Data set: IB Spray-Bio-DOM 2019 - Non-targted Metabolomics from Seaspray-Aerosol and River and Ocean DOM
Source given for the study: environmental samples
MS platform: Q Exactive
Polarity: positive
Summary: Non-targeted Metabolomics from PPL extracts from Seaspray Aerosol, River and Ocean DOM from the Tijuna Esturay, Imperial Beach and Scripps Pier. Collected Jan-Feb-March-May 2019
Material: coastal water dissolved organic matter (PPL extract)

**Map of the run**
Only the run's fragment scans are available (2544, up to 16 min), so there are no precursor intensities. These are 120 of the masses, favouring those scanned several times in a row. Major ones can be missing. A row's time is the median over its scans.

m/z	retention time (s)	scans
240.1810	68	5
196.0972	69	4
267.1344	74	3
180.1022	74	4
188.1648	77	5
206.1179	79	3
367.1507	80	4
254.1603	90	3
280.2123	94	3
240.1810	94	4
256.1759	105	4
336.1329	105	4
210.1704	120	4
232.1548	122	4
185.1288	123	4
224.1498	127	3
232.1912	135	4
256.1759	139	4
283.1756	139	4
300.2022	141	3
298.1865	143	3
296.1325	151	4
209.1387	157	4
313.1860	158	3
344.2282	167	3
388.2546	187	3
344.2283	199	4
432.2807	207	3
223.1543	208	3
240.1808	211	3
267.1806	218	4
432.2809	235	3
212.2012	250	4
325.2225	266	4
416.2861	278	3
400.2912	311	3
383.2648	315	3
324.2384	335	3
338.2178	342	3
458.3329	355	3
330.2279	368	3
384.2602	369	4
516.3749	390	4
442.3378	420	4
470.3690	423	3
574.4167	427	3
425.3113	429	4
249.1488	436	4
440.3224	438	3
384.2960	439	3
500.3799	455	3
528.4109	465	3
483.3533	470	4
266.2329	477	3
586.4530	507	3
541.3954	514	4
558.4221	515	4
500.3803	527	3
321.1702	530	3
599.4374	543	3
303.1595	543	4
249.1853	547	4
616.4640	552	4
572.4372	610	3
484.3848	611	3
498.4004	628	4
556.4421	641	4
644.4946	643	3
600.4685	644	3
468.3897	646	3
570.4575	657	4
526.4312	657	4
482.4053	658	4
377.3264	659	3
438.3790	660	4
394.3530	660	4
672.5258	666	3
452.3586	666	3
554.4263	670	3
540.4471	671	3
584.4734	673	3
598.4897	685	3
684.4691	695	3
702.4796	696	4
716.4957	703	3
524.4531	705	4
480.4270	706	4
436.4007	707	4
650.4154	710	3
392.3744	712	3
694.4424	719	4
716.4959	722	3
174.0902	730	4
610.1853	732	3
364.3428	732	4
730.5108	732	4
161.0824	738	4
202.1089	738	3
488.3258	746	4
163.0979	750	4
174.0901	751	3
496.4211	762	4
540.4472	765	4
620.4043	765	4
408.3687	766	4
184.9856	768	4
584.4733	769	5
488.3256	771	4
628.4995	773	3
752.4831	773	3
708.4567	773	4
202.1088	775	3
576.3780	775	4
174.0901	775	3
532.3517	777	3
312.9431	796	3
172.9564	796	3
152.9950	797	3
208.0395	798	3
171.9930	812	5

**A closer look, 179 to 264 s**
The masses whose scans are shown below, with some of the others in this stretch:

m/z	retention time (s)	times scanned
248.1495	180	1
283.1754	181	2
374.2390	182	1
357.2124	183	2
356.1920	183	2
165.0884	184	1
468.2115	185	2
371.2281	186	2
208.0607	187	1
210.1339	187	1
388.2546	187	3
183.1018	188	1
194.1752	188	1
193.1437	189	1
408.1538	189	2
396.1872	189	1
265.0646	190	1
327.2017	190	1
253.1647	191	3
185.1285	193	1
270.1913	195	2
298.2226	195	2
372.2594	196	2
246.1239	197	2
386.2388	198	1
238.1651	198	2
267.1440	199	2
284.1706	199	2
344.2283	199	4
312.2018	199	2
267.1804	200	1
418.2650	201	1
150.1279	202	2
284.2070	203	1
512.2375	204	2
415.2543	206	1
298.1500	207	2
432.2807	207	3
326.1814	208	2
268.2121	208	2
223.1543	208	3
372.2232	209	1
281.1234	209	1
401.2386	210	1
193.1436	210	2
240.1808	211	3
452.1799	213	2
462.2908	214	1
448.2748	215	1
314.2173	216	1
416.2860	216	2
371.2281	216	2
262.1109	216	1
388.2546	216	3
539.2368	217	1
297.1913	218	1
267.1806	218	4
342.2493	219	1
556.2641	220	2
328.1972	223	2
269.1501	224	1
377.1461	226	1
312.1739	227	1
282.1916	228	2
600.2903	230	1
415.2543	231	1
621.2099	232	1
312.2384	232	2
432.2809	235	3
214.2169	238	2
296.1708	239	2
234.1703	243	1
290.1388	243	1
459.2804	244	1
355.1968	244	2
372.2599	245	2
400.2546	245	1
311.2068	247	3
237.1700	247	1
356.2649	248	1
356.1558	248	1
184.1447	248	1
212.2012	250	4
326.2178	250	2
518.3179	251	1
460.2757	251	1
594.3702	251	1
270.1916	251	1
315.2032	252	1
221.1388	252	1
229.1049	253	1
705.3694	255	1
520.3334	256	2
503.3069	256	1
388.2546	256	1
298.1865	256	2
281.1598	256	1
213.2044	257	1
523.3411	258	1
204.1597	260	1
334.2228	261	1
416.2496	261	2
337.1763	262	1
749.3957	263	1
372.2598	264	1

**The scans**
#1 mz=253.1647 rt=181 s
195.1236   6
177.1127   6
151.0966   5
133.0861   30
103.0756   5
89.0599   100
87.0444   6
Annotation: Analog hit: Tetraethyleneglycol monobutyl ether | CCCCOCCOCCOCCOCCO | [M+H]+ | delta +1.9793 | +O -CH2. 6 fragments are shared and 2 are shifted. Formula C11H24O6, [M+H]+. Treat the relationship as a lead only.
Annotated peaks:
- m/z 87.0444 C4H7O2+
- m/z 89.0599 C4H9O2+ loss of C7H16O4
- m/z 103.0756 C5H11O2+ loss of C6H14O4
- m/z 151.0966 C6H15O4+ loss of C5H10O2
- m/z 177.1127 C8H17O4+ loss of C3H8O2
- m/z 195.1236 C8H19O5+ loss of C3H6O

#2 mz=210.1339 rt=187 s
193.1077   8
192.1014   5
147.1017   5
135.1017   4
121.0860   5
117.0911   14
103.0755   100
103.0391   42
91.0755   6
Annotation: Ion C8H20NO5+, likely [M+NH4]+ of C8H16O5; structure open.
Annotated peaks:
- m/z 91.0755 C4H11O2+ loss of C4H9NO3
- m/z 103.0391 C4H7O3+
- m/z 103.0755 C5H11O2+ loss of C3H9NO3
- m/z 117.0911 C6H13O2+ loss of C2H7NO3
- m/z 121.0860 C5H13O3+ loss of C3H7NO2
- m/z 135.1017 C6H15O3+ loss of C2H5NO2
- m/z 147.1017 C7H15O3+ loss of CH5NO2
- m/z 193.1077 C8H17O5+ loss of NH3

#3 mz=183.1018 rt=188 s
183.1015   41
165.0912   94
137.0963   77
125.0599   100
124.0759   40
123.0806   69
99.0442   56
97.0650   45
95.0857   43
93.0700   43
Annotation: The ion is C10H15O3+.
Annotated peaks:
- m/z 93.0700 C7H9+ loss of C3H6O3
- m/z 95.0857 C7H11+ loss of C3H4O3
- m/z 97.0650 C6H9O+ loss of C4H6O2
- m/z 99.0442 C5H7O2+ loss of C5H8O
- m/z 123.0806 C8H11O+ loss of C2H4O2
- m/z 125.0599 C7H9O2+ loss of C3H6O
- m/z 137.0963 C9H13O+ loss of CH2O2
- m/z 165.0912 C10H13O2+ loss of H2O
- m/z 183.1015 precursor

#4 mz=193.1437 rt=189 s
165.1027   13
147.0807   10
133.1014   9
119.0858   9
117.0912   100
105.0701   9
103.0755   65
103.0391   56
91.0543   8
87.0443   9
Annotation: Ion C9H21O4+, likely [M+H]+ of C9H20O4; structure open.
Annotated peaks:
- m/z 87.0443 C4H7O2+
- m/z 91.0543 C7H7+
- m/z 103.0391 C4H7O3+
- m/z 103.0755 C5H11O2+ loss of C4H10O2
- m/z 105.0701 C8H9+
- m/z 117.0912 C6H13O2+ loss of C3H8O2

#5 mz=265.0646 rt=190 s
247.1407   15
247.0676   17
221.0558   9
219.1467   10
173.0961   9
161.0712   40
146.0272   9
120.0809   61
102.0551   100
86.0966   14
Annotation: Formula C12H12N2O3S ([M+H]+), rings plus double bonds: 8. No structure assigned.
Annotated peaks:
- m/z 102.0551 C4H8NO2+ loss of C8H5NOS
- m/z 120.0809 C8H10N+ loss of C4H3NO3S
- m/z 146.0272 C5H8NO2S+ loss of C7H5NO
- m/z 161.0712 C9H9N2O+ loss of C3H4O2S
- m/z 173.0961 C12H13O+ loss of N2O2S

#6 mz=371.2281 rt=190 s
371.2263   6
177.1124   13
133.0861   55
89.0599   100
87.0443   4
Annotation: The ion is C16H35O9+.
Annotated peaks:
- m/z 87.0443 C4H7O2+
- m/z 89.0599 C4H9O2+
- m/z 177.1124 C8H17O4+ loss of C8H18O5
- m/z 371.2263 precursor

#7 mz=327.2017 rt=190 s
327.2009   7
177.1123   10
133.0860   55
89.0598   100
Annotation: The ion is C14H31O8+.
Annotated peaks:
- m/z 89.0598 C4H9O2+
- m/z 177.1123 C8H17O4+ loss of C6H14O4
- m/z 327.2009 precursor

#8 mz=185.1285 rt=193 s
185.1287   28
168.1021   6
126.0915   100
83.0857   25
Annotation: The ion is C9H17N2O2+.
Annotated peaks:
- m/z 83.0857 C6H11+ loss of C3H6N2O2
- m/z 126.0915 C7H12NO+ loss of C2H5NO
- m/z 168.1021 C9H14NO2+ loss of NH3
- m/z 185.1287 precursor

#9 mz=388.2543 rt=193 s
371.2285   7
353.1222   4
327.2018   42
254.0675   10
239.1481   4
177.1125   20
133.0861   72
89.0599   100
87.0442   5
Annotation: Likely Octaethylene glycol, OCCOCCOCCOCCOCCOCCOCCOCCO (C16H34O9, [M+NH4]+).
Chance of each structure for C16H34O9 [M+NH4]+:
- Octaethylene glycol, OCCOCCOCCOCCOCCOCCOCCOCCO, p=0.86
- something else, p=0.14
Annotated peaks:
- m/z 87.0442 C4H7O2+
- m/z 89.0599 C4H9O2+
- m/z 177.1125 C8H17O4+
- m/z 327.2018 C14H31O8+ loss of C2H7NO
- m/z 371.2285 C16H35O9+ loss of NH3

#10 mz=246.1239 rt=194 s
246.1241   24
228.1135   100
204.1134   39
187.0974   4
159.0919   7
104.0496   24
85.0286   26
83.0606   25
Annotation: Neutral formula C13H15N3O2 ([M+H]+); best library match 4-Acetamidoantipyrine, SMILES CC(=O)Nc1c(C)n(C)n(-c2ccccc2)c1=O.
Annotated peaks:
- m/z 83.0606 C4H7N2+ loss of C9H9NO2
- m/z 104.0496 C7H6N+ loss of C6H10N2O2
- m/z 159.0919 C10H11N2+ loss of C3H5NO2
- m/z 204.1134 C11H14N3O+ loss of C2H2O
- m/z 228.1135 C13H14N3O+ loss of H2O
- m/z 246.1241 precursor

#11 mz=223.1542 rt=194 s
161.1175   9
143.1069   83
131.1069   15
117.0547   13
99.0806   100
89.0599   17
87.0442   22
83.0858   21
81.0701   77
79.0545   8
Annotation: Ion C10H23O5+, likely [M+H]+ of C10H22O5; structure open.
Annotated peaks:
- m/z 79.0545 C6H7+
- m/z 81.0701 C6H9+
- m/z 83.0858 C6H11+
- m/z 87.0442 C4H7O2+
- m/z 89.0599 C4H9O2+ loss of C6H14O3
- m/z 99.0806 C6H11O+
- m/z 117.0547 C5H9O3+
- m/z 131.1069 C7H15O2+ loss of C3H8O3
- m/z 143.1069 C8H15O2+
- m/z 161.1175 C8H17O3+ loss of C2H6O2

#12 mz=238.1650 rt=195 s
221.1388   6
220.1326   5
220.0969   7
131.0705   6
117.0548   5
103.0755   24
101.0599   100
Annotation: Ion C10H24NO5+, likely [M+NH4]+ of C10H20O5; structure open.
Chance of each structure for C10H20O5 [M+NH4]+:
- ethyl 3-[2-(2-methoxyethoxy)ethoxy]propanoate, CCOC(=O)CCOCCOCCOC, p=0.06
- 1-[2-[2-(2-methoxyethoxy)ethoxy]ethoxy]propan-2-one, COCCOCCOCCOCC(C)=O (in silico), p=0.04
- something else, p=0.90
Annotated peaks:
- m/z 101.0599 C5H9O2+
- m/z 103.0755 C5H11O2+ loss of C5H13NO3
- m/z 117.0548 C5H9O3+
- m/z 221.1388 C10H21O5+ loss of NH3

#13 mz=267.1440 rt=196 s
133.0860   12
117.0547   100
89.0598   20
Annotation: The ion is C11H23O7+. Class: Carboxylic acids and derivatives.
Annotated peaks:
- m/z 89.0598 C4H9O2+ loss of C7H14O5
- m/z 117.0547 C5H9O3+ loss of C6H14O4

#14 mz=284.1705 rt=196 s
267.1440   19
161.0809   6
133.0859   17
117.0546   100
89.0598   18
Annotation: [M+NH4]+ of C11H22O7; best candidate, uncertain: COC(=O)COCCOCCOCCOCCO.
Chance of each structure for C11H22O7 [M+NH4]+:
- COC(=O)COCCOCCOCCOCCO, p=0.69
- something else, p=0.31
Annotated peaks:
- m/z 89.0598 C4H9O2+ loss of C7H17NO5
- m/z 117.0546 C5H9O3+
- m/z 267.1440 C11H23O7+ loss of NH3

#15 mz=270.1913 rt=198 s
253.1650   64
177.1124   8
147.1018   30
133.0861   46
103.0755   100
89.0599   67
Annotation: This mass peaks at the same time as that of scan 1, and together they fit one molecule, C11H24O6, as [M+H]+ there and [M+NH4]+ here. [M+NH4]+ of C11H24O6: 2,5,8,11,14-Pentaoxahexadecan-16-ol, COCCOCCOCCOCCOCCO. Class: Organooxygen compounds.
Chance of each structure for C11H24O6 [M+NH4]+:
- 2,5,8,11,14-Pentaoxahexadecan-16-ol, COCCOCCOCCOCCOCCO, p=0.95
- something else, p=0.05
Annotated peaks:
- m/z 89.0599 C4H9O2+
- m/z 103.0755 C5H11O2+
- m/z 147.1018 C7H15O3+
- m/z 177.1124 C8H17O4+
- m/z 253.1650 C11H25O6+ loss of NH3

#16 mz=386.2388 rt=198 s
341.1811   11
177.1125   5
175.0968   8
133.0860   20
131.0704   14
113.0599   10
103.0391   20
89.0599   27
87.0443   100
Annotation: Ion C16H36NO9+, likely [M+NH4]+ of C16H32O9; structure open.
Chance of each structure for C16H32O9 [M+NH4]+:
- CCOC(=O)COCCOCCOCCOCCOCCOCCO, p=0.16
- something else, p=0.84
Annotated peaks:
- m/z 87.0443 C4H7O2+
- m/z 89.0599 C4H9O2+
- m/z 103.0391 C4H7O3+
- m/z 113.0599 C6H9O2+
- m/z 131.0704 C6H11O3+
- m/z 175.0968 C8H15O4+
- m/z 177.1125 C8H17O4+
- m/z 341.1811 C14H29O9+ loss of C2H7N

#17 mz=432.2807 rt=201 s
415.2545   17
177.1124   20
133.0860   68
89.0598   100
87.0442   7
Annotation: Likely Nonaethylene glycol, OCCOCCOCCOCCOCCOCCOCCOCCOCCO (C18H38O10, [M+NH4]+). Class: Organooxygen compounds.
Chance of each structure for C18H38O10 [M+NH4]+:
- Nonaethylene glycol, OCCOCCOCCOCCOCCOCCOCCOCCOCCO, p=0.72
- something else, p=0.28
Annotated peaks:
- m/z 87.0442 C4H7O2+
- m/z 89.0598 C4H9O2+
- m/z 177.1124 C8H17O4+
- m/z 415.2545 C18H39O10+ loss of NH3

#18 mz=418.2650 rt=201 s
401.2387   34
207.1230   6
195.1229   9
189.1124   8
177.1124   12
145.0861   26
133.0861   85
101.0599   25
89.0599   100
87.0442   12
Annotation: Ion C17H40NO10+, likely [M+NH4]+ of C17H36O10; structure open. Class: Glycerolipids.
Chance of each structure for C17H36O10 [M+NH4]+:
- OCCOCCOCCOCCOCCOCC(O)COCCOCCO (in silico), p=0.08
- OCCOCCOCCOCCOCC(O)COCCOCCOCCO (in silico), p=0.07
- something else, p=0.85
Annotated peaks:
- m/z 87.0442 C4H7O2+
- m/z 89.0599 C4H9O2+
- m/z 101.0599 C5H9O2+
- m/z 145.0861 C7H13O3+
- m/z 177.1124 C8H17O4+
- m/z 189.1124 C9H17O4+
- m/z 195.1229 C8H19O5+
- m/z 207.1230 C9H19O5+
- m/z 401.2387 C17H37O10+ loss of NH3

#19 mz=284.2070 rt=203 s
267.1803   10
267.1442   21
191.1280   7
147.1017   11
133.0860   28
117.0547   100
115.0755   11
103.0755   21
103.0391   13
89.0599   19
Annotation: The ion is C12H30NO6+. This ion alone may not settle the call.
Annotated peaks:
- m/z 89.0599 C4H9O2+
- m/z 103.0391 C4H7O3+
- m/z 103.0755 C5H11O2+
- m/z 115.0755 C6H11O2+
- m/z 117.0547 C5H9O3+
- m/z 147.1017 C7H15O3+
- m/z 191.1280 C9H19O4+
- m/z 267.1803 C12H27O6+ loss of NH3

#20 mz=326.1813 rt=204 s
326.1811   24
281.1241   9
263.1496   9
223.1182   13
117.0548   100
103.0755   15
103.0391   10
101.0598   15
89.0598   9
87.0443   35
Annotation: Ion C13H28NO8+, likely [M+NH4]+ of C13H24O8; structure open. Class: Carboxylic acids and derivatives.
Annotated peaks:
- m/z 87.0443 C4H7O2+
- m/z 89.0598 C4H9O2+
- m/z 101.0598 C5H9O2+
- m/z 103.0391 C4H7O3+
- m/z 103.0755 C5H11O2+
- m/z 117.0548 C5H9O3+
- m/z 223.1182 C9H19O6+ loss of C4H9NO2
- m/z 263.1496 C12H23O6+ loss of CH5NO2
- m/z 281.1241 C11H21O8+ loss of C2H7N
- m/z 326.1811 precursor

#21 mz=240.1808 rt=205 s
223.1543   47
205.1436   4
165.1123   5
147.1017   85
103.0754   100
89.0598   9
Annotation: Elutes with scan 11, and together they fit one molecule, C10H22O5, as [M+H]+ there and [M+NH4]+ here. [M+NH4]+ of C10H22O5: Tetraglyme, COCCOCCOCCOCCOC.
Chance of each structure for C10H22O5 [M+NH4]+:
- Tetraglyme, COCCOCCOCCOCCOC, p=0.95
- something else, p=0.05
Annotated peaks:
- m/z 89.0598 C4H9O2+
- m/z 103.0754 C5H11O2+
- m/z 147.1017 C7H15O3+
- m/z 165.1123 C7H17O4+ loss of C3H9NO
- m/z 205.1436 C10H21O4+ loss of H2O + NH3
- m/z 223.1543 C10H23O5+ loss of NH3

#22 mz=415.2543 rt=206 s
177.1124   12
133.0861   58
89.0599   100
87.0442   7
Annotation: Appears at about the same time as scan 17, and together they fit one molecule, C18H38O10, as [M+NH4]+ there and [M+H]+ here. Tentative: Nonaethylene glycol (C18H38O10, [M+H]+), OCCOCCOCCOCCOCCOCCOCCOCCOCCO, or a close isomer.
Annotated peaks:
- m/z 87.0442 C4H7O2+
- m/z 89.0599 C4H9O2+
- m/z 177.1124 C8H17O4+

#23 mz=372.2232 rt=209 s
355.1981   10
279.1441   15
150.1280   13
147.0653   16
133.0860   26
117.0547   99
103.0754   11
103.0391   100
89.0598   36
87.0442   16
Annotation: Ion C15H34NO9+, likely [M+NH4]+ of C15H30O9; structure open.
Chance of each structure for C15H30O9 [M+NH4]+:
- O=C(O)CCOCCOCCOCCOCCOCCOCCO, p=0.14
- COC(=O)COCCOCCOCCOCCOCCOCCO, p=0.08
- O=COCCOCCOCCOCCOCCOCCOCCO (in silico), p=0.05
- something else, p=0.73
Annotated peaks:
- m/z 87.0442 C4H7O2+
- m/z 89.0598 C4H9O2+
- m/z 103.0391 C4H7O3+
- m/z 103.0754 C5H11O2+
- m/z 117.0547 C5H9O3+
- m/z 147.0653 C6H11O4+
- m/z 150.1280 C10H16N+
- m/z 279.1441 C12H23O7+

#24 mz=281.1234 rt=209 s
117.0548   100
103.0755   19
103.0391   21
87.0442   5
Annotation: Ion C11H21O8+, likely [M+H]+ of C11H20O8; structure open. Class: Carboxylic acids and derivatives.
Chance of each structure for C11H20O8 [M+H]+:
- COC(=O)COCCOCCOCCOCC(=O)O, p=0.51
- something else, p=0.49
Annotated peaks:
- m/z 87.0442 C4H7O2+ loss of C7H14O6
- m/z 103.0391 C4H7O3+ loss of C7H14O5
- m/z 103.0755 C5H11O2+ loss of C6H10O6
- m/z 117.0548 C5H9O3+ loss of C6H12O5

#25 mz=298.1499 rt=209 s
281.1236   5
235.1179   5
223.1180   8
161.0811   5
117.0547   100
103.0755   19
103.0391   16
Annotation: Elutes with scan 24, and together they fit one molecule, C11H20O8, as [M+H]+ there and [M+NH4]+ here. [M+NH4]+ of C11H20O8; best candidate, uncertain: COC(=O)COCCOCCOCCOCC(=O)O.
Chance of each structure for C11H20O8 [M+NH4]+:
- COC(=O)COCCOCCOCCOCC(=O)O, p=0.57
- something else, p=0.43
Annotated peaks:
- m/z 103.0391 C4H7O3+ loss of C7H17NO5
- m/z 103.0755 C5H11O2+ loss of C6H13NO6
- m/z 117.0547 C5H9O3+ loss of C6H15NO5
- m/z 161.0811 C7H13O4+ loss of C4H11NO4
- m/z 223.1180 C9H19O6+ loss of C2H5NO2
- m/z 235.1179 C10H19O6+ loss of CH5NO2
- m/z 281.1236 C11H21O8+ loss of NH3

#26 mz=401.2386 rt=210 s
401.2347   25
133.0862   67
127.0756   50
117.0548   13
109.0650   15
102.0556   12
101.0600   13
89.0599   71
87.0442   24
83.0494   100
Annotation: Ion C17H37O10+, likely [M+H]+ of C17H36O10; structure open.
Annotated peaks:
- m/z 83.0494 C5H7O+
- m/z 87.0442 C4H7O2+
- m/z 89.0599 C4H9O2+
- m/z 101.0600 C5H9O2+
- m/z 109.0650 C7H9O+
- m/z 117.0548 C5H9O3+
- m/z 127.0756 C7H11O2+
- m/z 401.2347 precursor

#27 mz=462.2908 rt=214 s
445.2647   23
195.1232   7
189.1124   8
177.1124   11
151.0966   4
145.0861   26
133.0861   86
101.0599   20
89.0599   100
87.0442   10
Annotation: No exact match. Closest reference: undecaethylene glycol, OCCOCCOCCOCCOCCOCCOCCOCCOCCOCCOCCO ([M+NH4]+ 520.3328), shifted by -58.0419 (-C3H6O). (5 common, 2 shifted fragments) Formula C19H40O11, [M+NH4]+. Treat the relationship as a lead only.
Annotated peaks:
- m/z 87.0442 C4H7O2+
- m/z 89.0599 C4H9O2+
- m/z 177.1124 C8H17O4+
- m/z 445.2647 C19H41O11+ loss of NH3

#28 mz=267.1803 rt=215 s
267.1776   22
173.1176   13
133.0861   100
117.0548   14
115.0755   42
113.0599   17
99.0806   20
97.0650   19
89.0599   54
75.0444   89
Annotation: Ion C12H27O6+, likely [M+H]+ of C12H26O6; structure open.
Annotated peaks:
- m/z 75.0444 C3H7O2+ loss of C9H20O4
- m/z 89.0599 C4H9O2+ loss of C8H18O4
- m/z 97.0650 C6H9O+
- m/z 99.0806 C6H11O+
- m/z 113.0599 C6H9O2+
- m/z 115.0755 C6H11O2+
- m/z 117.0548 C5H9O3+
- m/z 173.1176 C9H17O3+
- m/z 267.1776 precursor

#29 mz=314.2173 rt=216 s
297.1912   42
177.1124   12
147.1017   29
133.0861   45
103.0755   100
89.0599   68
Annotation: Likely hexaethylene glycol monomethyl ether, COCCOCCOCCOCCOCCOCCO (C13H28O7, [M+NH4]+).
Chance of each structure for C13H28O7 [M+NH4]+:
- hexaethylene glycol monomethyl ether, COCCOCCOCCOCCOCCOCCO, p=0.80
- something else, p=0.20
Annotated peaks:
- m/z 89.0599 C4H9O2+
- m/z 103.0755 C5H11O2+
- m/z 147.1017 C7H15O3+
- m/z 297.1912 C13H29O7+ loss of NH3

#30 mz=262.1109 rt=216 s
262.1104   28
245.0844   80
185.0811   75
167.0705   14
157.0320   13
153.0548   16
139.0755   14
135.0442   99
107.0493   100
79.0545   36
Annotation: The ion is C11H20NO4S+.
Annotated peaks:
- m/z 79.0545 C6H7+ loss of C5H13NO4S
- m/z 107.0493 C7H7O+
- m/z 135.0442 C8H7O2+
- m/z 139.0755 C8H11O2+ loss of C3H9NO2S
- m/z 153.0548 C8H9O3+
- m/z 157.0320 C7H9O2S+ loss of C4H11NO2
- m/z 167.0705 C9H11O3+
- m/z 185.0811 C9H13O4+ loss of C2H7NS
- m/z 245.0844 C11H17O4S+ loss of NH3
- m/z 262.1104 precursor

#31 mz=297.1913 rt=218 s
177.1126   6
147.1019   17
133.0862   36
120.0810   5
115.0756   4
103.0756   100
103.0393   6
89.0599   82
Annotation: Appears at about the same time as scan 29, and the two masses fit one molecule, C13H28O7, as [M+NH4]+ there and [M+H]+ here. That would make the ion C13H29O7+.
Chance of each structure for C13H28O7 [M+H]+:
- hexaethylene glycol monomethyl ether, COCCOCCOCCOCCOCCOCCO, p=0.46
- something else, p=0.54
Annotated peaks:
- m/z 89.0599 C4H9O2+
- m/z 103.0393 C4H7O3+
- m/z 103.0756 C5H11O2+ loss of C8H18O5
- m/z 115.0756 C6H11O2+
- m/z 147.1019 C7H15O3+ loss of C6H14O4
- m/z 177.1126 C8H17O4+ loss of C5H12O3

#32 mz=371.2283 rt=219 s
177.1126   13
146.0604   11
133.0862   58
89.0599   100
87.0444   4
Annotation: The ion is C16H35O9+. May be an in-source fragment.
Annotated peaks:
- m/z 87.0444 C4H7O2+
- m/z 89.0599 C4H9O2+
- m/z 177.1126 C8H17O4+ loss of C8H18O5

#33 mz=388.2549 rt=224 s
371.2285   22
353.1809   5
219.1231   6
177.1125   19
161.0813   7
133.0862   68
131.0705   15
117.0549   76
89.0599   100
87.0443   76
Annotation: Likely Octaethylene glycol, OCCOCCOCCOCCOCCOCCOCCOCCO or a close isomer (C16H34O9, [M+NH4]+).
Chance of each structure for C16H34O9 [M+NH4]+:
- Octaethylene glycol, OCCOCCOCCOCCOCCOCCOCCOCCO, p=0.42
- something else, p=0.58
Annotated peaks:
- m/z 87.0443 C4H7O2+
- m/z 89.0599 C4H9O2+
- m/z 117.0549 C5H9O3+
- m/z 131.0705 C6H11O3+
- m/z 161.0813 C7H13O4+
- m/z 177.1125 C8H17O4+
- m/z 371.2285 C16H35O9+ loss of NH3

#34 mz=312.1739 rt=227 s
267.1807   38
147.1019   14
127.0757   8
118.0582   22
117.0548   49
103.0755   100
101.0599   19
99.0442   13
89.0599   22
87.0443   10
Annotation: Best ion formula, uncertain: C13H27O8+. What was isolated is the M+1 isotope of that ion.

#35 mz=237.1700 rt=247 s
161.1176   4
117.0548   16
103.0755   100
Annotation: Ion C11H25O5+, likely [M+H]+ of C11H24O5; structure open. Class: Organooxygen compounds.
Chance of each structure for C11H24O5 [M+H]+:
- CC(O)COC(C)COC(C)COCCO, p=0.10
- something else, p=0.90
Annotated peaks:
- m/z 103.0755 C5H11O2+ loss of C6H14O3
- m/z 117.0548 C5H9O3+
- m/z 161.1176 C8H17O3+ loss of C3H8O2

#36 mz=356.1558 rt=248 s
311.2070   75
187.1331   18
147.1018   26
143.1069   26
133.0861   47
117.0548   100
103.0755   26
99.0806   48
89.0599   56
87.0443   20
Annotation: Ion C13H26NO10+, likely [M+NH4]+ of C13H22O10; structure open.
Annotated peaks:
- m/z 87.0443 C4H7O2+
- m/z 89.0599 C4H9O2+
- m/z 99.0806 C6H11O+
- m/z 103.0755 C5H11O2+
- m/z 117.0548 C5H9O3+
- m/z 143.1069 C8H15O2+
- m/z 147.1018 C7H15O3+
- m/z 187.1331 C10H19O3+ loss of C3H7NO7

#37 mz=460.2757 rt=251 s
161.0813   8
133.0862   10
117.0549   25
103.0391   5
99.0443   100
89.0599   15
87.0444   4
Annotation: Ion C19H42NO11+, likely [M+NH4]+ of C19H38O11; structure open.
Chance of each structure for C19H38O11 [M+NH4]+:
- O=C(O)CCOCCOCCOCCOCCOCCOCCOCCOCCO, p=0.20
- O=C(CCOCCOCCOCCOCCO)OCCOCCOCCOCCO (in silico), p=0.15
- something else, p=0.65
Annotated peaks:
- m/z 87.0444 C4H7O2+
- m/z 89.0599 C4H9O2+
- m/z 99.0443 C5H7O2+
- m/z 103.0391 C4H7O3+
- m/z 117.0549 C5H9O3+
- m/z 161.0813 C7H13O4+

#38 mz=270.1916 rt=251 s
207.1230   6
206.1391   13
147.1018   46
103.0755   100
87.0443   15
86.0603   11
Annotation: Ion C11H28NO6+, likely [M+NH4]+ of C11H24O6; structure open.
Chance of each structure for C11H24O6 [M+NH4]+:
- 1,1-dimethoxy-2-[2-[2-(2-methoxyethoxy)ethoxy]ethoxy]ethane, COCCOCCOCCOCC(OC)OC, p=0.33
- 2,5,8,11,14-Pentaoxahexadecan-16-ol, COCCOCCOCCOCCOCCO, p=0.31
- something else, p=0.36
Annotated peaks:
- m/z 87.0443 C4H7O2+
- m/z 103.0755 C5H11O2+
- m/z 147.1018 C7H15O3+
- m/z 206.1391 C9H20NO4+
- m/z 207.1230 C9H19O5+

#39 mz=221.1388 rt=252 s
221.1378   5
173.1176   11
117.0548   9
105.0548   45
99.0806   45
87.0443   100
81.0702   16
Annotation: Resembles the [M+H]+ spectrum of 2,2'-(Oxydimethanediyl)bis(2-ethylpropane-1,3-diol) (CCC(CO)(CO)COCC(CC)(CO)CO, m/z 251.1853); the precursor differs by -C2H6. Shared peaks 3, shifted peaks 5. That gives C10H20O5 ([M+H]+). Treat the relationship as a lead only.
Annotated peaks:
- m/z 81.0702 C6H9+
- m/z 87.0443 C4H7O2+ loss of C6H14O3
- m/z 99.0806 C6H11O+ loss of C4H10O4
- m/z 105.0548 C4H9O3+ loss of C6H12O2
- m/z 117.0548 C5H9O3+ loss of C5H12O2
- m/z 173.1176 C9H17O3+ loss of CH4O2
- m/z 221.1378 precursor

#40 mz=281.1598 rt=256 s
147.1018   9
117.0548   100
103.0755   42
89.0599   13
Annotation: Ion C12H25O7+, likely [M+H]+ of C12H24O7; structure open.
Chance of each structure for C12H24O7 [M+H]+:
- COCCOCCOCCOCCOCC(=O)OC, p=0.47
- COCCOCCOCCOCCOC(=O)COC, p=0.04
- something else, p=0.49
Annotated peaks:
- m/z 89.0599 C4H9O2+ loss of C8H16O5
- m/z 103.0755 C5H11O2+ loss of C7H14O5
- m/z 117.0548 C5H9O3+ loss of C7H16O4
- m/z 147.1018 C7H15O3+ loss of C5H10O4

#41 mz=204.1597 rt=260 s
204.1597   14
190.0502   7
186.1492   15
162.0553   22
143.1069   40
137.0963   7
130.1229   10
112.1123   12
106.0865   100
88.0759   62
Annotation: Ion C10H22NO3+, likely [M+H]+ of C10H21NO3; structure open.
Chance of each structure for C10H21NO3 [M+H]+:
- N,N-bis(2-hydroxyethyl)hexanamide, CCCCCC(=O)N(CCO)CCO, p=0.16
- something else, p=0.84
Annotated peaks:
- m/z 88.0759 C4H10NO+ loss of C6H12O2
- m/z 106.0865 C4H12NO2+ loss of C6H10O
- m/z 112.1123 C7H14N+ loss of C3H8O3
- m/z 130.1229 C7H16NO+ loss of C3H6O2
- m/z 137.0963 C9H13O+
- m/z 143.1069 C8H15O2+ loss of C2H7NO
- m/z 186.1492 C10H20NO2+ loss of H2O
- m/z 204.1597 precursor

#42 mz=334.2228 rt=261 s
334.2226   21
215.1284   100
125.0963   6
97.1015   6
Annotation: Ion C16H32NO6+, likely [M+NH4]+ of C16H28O6; structure open.
Annotated peaks:
- m/z 97.1015 C7H13+
- m/z 125.0963 C8H13O+
- m/z 215.1284 C11H19O4+ loss of C5H13NO2
- m/z 334.2226 precursor

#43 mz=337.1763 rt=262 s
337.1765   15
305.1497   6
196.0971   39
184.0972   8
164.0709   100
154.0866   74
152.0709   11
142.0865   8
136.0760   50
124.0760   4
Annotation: The ion is C17H25N2O5+.
Annotated peaks:
- m/z 124.0760 C7H10NO+
- m/z 136.0760 C8H10NO+
- m/z 142.0865 C7H12NO2+ loss of C10H13NO3
- m/z 152.0709 C8H10NO2+ loss of C9H15NO3
- m/z 154.0866 C8H12NO2+ loss of C9H13NO3
- m/z 164.0709 C9H10NO2+ loss of C8H15NO3
- m/z 184.0972 C9H14NO3+ loss of C8H11NO2
- m/z 196.0971 C10H14NO3+ loss of C7H11NO2
- m/z 305.1497 C16H21N2O4+ loss of CH4O
- m/z 337.1765 precursor

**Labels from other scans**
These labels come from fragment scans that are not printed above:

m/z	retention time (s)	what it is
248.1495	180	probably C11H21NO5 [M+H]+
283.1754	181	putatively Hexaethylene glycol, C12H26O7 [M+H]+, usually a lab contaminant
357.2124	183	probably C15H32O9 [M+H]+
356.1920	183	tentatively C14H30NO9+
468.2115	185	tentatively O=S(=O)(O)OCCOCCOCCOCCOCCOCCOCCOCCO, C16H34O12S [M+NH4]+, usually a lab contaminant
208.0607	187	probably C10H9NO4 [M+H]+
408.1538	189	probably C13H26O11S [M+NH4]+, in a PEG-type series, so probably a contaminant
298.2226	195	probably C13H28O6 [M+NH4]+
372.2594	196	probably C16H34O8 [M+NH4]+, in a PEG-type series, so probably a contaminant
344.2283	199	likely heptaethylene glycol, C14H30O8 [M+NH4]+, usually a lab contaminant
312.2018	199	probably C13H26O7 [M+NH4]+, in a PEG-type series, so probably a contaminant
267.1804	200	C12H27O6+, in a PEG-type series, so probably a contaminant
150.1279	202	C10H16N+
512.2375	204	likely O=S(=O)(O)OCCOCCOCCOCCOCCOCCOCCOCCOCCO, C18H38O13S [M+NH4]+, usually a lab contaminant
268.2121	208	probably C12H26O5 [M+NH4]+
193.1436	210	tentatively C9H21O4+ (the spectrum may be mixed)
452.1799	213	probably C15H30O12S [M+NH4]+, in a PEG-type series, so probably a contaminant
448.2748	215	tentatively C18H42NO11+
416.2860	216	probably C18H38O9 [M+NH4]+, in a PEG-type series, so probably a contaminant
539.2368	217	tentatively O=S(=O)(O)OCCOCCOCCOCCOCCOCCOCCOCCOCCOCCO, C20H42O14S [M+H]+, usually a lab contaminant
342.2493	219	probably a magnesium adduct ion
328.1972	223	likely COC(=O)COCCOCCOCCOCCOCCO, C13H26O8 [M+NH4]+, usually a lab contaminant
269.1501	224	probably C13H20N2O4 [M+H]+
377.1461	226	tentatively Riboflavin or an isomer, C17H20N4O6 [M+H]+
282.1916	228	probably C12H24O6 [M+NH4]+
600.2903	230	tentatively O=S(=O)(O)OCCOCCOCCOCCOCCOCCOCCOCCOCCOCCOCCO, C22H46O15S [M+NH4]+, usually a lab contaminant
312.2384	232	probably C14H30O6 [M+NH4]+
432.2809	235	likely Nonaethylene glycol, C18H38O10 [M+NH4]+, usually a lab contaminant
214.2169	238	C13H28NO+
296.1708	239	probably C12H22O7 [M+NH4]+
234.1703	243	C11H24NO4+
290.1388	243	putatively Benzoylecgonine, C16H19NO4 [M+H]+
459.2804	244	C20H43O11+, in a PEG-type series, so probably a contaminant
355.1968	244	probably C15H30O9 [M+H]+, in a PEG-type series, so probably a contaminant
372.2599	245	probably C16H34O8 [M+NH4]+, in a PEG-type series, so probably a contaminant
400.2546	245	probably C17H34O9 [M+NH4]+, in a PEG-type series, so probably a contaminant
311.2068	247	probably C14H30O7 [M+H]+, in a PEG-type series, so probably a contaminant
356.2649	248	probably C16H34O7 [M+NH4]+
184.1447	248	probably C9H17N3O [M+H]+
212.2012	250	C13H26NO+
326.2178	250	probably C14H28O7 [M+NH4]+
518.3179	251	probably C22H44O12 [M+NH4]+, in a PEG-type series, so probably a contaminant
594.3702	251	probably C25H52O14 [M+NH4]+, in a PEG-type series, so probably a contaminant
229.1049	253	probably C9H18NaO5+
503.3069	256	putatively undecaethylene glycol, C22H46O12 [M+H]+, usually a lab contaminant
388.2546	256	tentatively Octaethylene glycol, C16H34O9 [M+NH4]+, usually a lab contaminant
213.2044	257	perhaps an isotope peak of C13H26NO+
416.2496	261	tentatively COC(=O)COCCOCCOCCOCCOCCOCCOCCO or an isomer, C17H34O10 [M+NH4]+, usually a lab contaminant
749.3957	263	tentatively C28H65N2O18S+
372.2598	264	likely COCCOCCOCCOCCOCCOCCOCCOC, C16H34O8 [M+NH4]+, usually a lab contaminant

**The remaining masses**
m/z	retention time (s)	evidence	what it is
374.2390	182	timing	probably [M+NH4]+ of the molecule that gives 357.2124 (C15H32O9)
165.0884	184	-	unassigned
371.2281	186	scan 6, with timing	probably [M+H]+ of the molecule that gives 388.2546 (likely Octaethylene glycol), usually a lab contaminant
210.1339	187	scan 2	probably C8H16O5 [M+NH4]+
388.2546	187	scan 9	likely Octaethylene glycol, C16H34O9 [M+NH4]+, usually a lab contaminant
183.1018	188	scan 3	C10H15O3+
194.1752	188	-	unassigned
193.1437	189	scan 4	probably C9H20O4 [M+H]+
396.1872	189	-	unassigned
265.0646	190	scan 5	probably C12H12N2O3S [M+H]+
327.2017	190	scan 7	C14H31O8+, in a PEG-type series, so probably a contaminant
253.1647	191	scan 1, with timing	probably [M+H]+ of the molecule that gives 270.1913 (2,5,8,11,14-Pentaoxahexadecan-16-ol), usually a lab contaminant
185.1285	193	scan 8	C9H17N2O2+
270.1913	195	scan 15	2,5,8,11,14-Pentaoxahexadecan-16-ol, C11H24O6 [M+NH4]+, usually a lab contaminant
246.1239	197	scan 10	putatively 4-Acetamidoantipyrine, C13H15N3O2 [M+H]+
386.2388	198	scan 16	probably C16H32O9 [M+NH4]+, in a PEG-type series, so probably a contaminant
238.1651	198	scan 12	probably C10H20O5 [M+NH4]+
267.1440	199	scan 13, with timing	probably [M+H]+ of the molecule that gives 284.1706 (tentatively COC(=O)COCCOCCOCCOCCO), usually a lab contaminant
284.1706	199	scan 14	tentatively COC(=O)COCCOCCOCCOCCO, C11H22O7 [M+NH4]+, usually a lab contaminant
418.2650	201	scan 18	probably C17H36O10 [M+NH4]+, in a PEG-type series, so probably a contaminant
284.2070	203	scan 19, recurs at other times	probably C12H30NO6+ (perhaps background, or a peak's tail)
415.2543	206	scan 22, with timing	probably [M+H]+ of the molecule that gives 432.2807 (likely Nonaethylene glycol), usually a lab contaminant
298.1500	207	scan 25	tentatively COC(=O)COCCOCCOCCOCC(=O)O, C11H20O8 [M+NH4]+, usually a lab contaminant
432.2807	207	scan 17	likely Nonaethylene glycol, C18H38O10 [M+NH4]+, usually a lab contaminant
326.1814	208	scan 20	probably C13H24O8 [M+NH4]+, in a PEG-type series, so probably a contaminant
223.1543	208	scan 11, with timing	probably [M+H]+ of the molecule that gives 240.1808 (Tetraglyme), usually a lab contaminant
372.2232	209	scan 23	probably C15H30O9 [M+NH4]+, in a PEG-type series, so probably a contaminant
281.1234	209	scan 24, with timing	probably [M+H]+ of the molecule that gives 298.1500 (tentatively COC(=O)COCCOCCOCCOCC(=O)O), usually a lab contaminant
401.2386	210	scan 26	probably C17H36O10 [M+H]+
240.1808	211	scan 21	Tetraglyme, C10H22O5 [M+NH4]+, usually a lab contaminant
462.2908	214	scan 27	probably C19H40O11 [M+NH4]+, in a PEG-type series, so probably a contaminant
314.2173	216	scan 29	likely hexaethylene glycol monomethyl ether, C13H28O7 [M+NH4]+, usually a lab contaminant
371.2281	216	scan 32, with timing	probably [M+H]+ of the molecule that gives 388.2546 (likely Octaethylene glycol or an isomer), usually a lab contaminant
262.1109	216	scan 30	C11H20NO4S+
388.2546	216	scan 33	likely Octaethylene glycol or an isomer, C16H34O9 [M+NH4]+, usually a lab contaminant
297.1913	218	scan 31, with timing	probably [M+H]+ of the molecule that gives 314.2173 (likely hexaethylene glycol monomethyl ether), usually a lab contaminant
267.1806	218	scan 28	probably C12H26O6 [M+H]+, in a PEG-type series, so probably a contaminant
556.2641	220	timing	probably [M+NH4]+ of the molecule that gives 539.2368 (tentatively O=S(=O)(O)OCCOCCOCCOCCOCCOCCOCCOCCOCCOCCO), usually a lab contaminant
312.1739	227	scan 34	perhaps an isotope peak of C13H27O8+
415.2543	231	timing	probably [M+H]+ of the molecule that gives 432.2809 (likely Nonaethylene glycol), usually a lab contaminant
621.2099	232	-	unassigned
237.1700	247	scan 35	probably C11H24O5 [M+H]+
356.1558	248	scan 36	probably C13H22O10 [M+NH4]+
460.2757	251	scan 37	probably C19H38O11 [M+NH4]+, in a PEG-type series, so probably a contaminant
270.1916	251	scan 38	probably C11H24O6 [M+NH4]+
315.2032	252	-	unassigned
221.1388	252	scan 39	probably C10H20O5 [M+H]+
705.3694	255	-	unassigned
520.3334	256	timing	probably [M+NH4]+ of the molecule that gives 503.3069 (putatively undecaethylene glycol), usually a lab contaminant
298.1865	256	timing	probably [M+NH4]+ of the molecule that gives 281.1598 (C12H24O7)
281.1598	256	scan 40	probably C12H24O7 [M+H]+
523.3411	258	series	probably a PEG-type polymer or detergent, one of a series 44.026 Da apart in neutral mass
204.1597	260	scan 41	probably C10H21NO3 [M+H]+
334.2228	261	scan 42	probably C16H28O6 [M+NH4]+
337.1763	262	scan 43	C17H25N2O5+

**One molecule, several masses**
- At 183 s, 2 masses probably come from one molecule, C15H32O9: 357.2124 [M+H]+ and 374.2390 [M+NH4]+.
- At 187 s, 2 masses probably come from one molecule, likely Octaethylene glycol (C16H34O9), usually a lab contaminant: 388.2546 [M+NH4]+ and 371.2281 [M+H]+.
- At 195 s, 2 masses probably come from one molecule, 2,5,8,11,14-Pentaoxahexadecan-16-ol (C11H24O6), usually a lab contaminant: 270.1913 [M+NH4]+ and 253.1647 [M+H]+.
- At 199 s, 2 masses probably come from one molecule, tentatively COC(=O)COCCOCCOCCOCCO (C11H22O7), usually a lab contaminant: 284.1706 [M+NH4]+ and 267.1440 [M+H]+.
- At 207 s, 2 masses probably come from one molecule, tentatively COC(=O)COCCOCCOCCOCC(=O)O (C11H20O8), usually a lab contaminant: 298.1500 [M+NH4]+ and 281.1234 [M+H]+.
- At 207 s, 2 masses probably come from one molecule, likely Nonaethylene glycol (C18H38O10), usually a lab contaminant: 432.2807 [M+NH4]+ and 415.2543 [M+H]+.
- At 211 s, 2 masses probably come from one molecule, Tetraglyme (C10H22O5), usually a lab contaminant: 240.1808 [M+NH4]+ and 223.1543 [M+H]+.
- At 216 s, 2 masses probably come from one molecule, likely hexaethylene glycol monomethyl ether (C13H28O7), usually a lab contaminant: 314.2173 [M+NH4]+ and 297.1913 [M+H]+.
- At 216 s, 2 masses probably come from one molecule, likely Octaethylene glycol or an isomer (C16H34O9), usually a lab contaminant: 388.2546 [M+NH4]+ and 371.2281 [M+H]+.
- At 217 s, 2 masses probably come from one molecule, tentatively O=S(=O)(O)OCCOCCOCCOCCOCCOCCOCCOCCOCCOCCO (C20H42O14S), usually a lab contaminant: 539.2368 [M+H]+ and 556.2641 [M+NH4]+.
- At 235 s, 2 masses probably come from one molecule, likely Nonaethylene glycol (C18H38O10), usually a lab contaminant: 432.2809 [M+NH4]+ and 415.2543 [M+H]+.
- At 256 s, 2 masses probably come from one molecule, putatively undecaethylene glycol (C22H46O12), usually a lab contaminant: 503.3069 [M+H]+ and 520.3334 [M+NH4]+.
- At 256 s, 2 masses probably come from one molecule, C12H24O7: 281.1598 [M+H]+ and 298.1865 [M+NH4]+.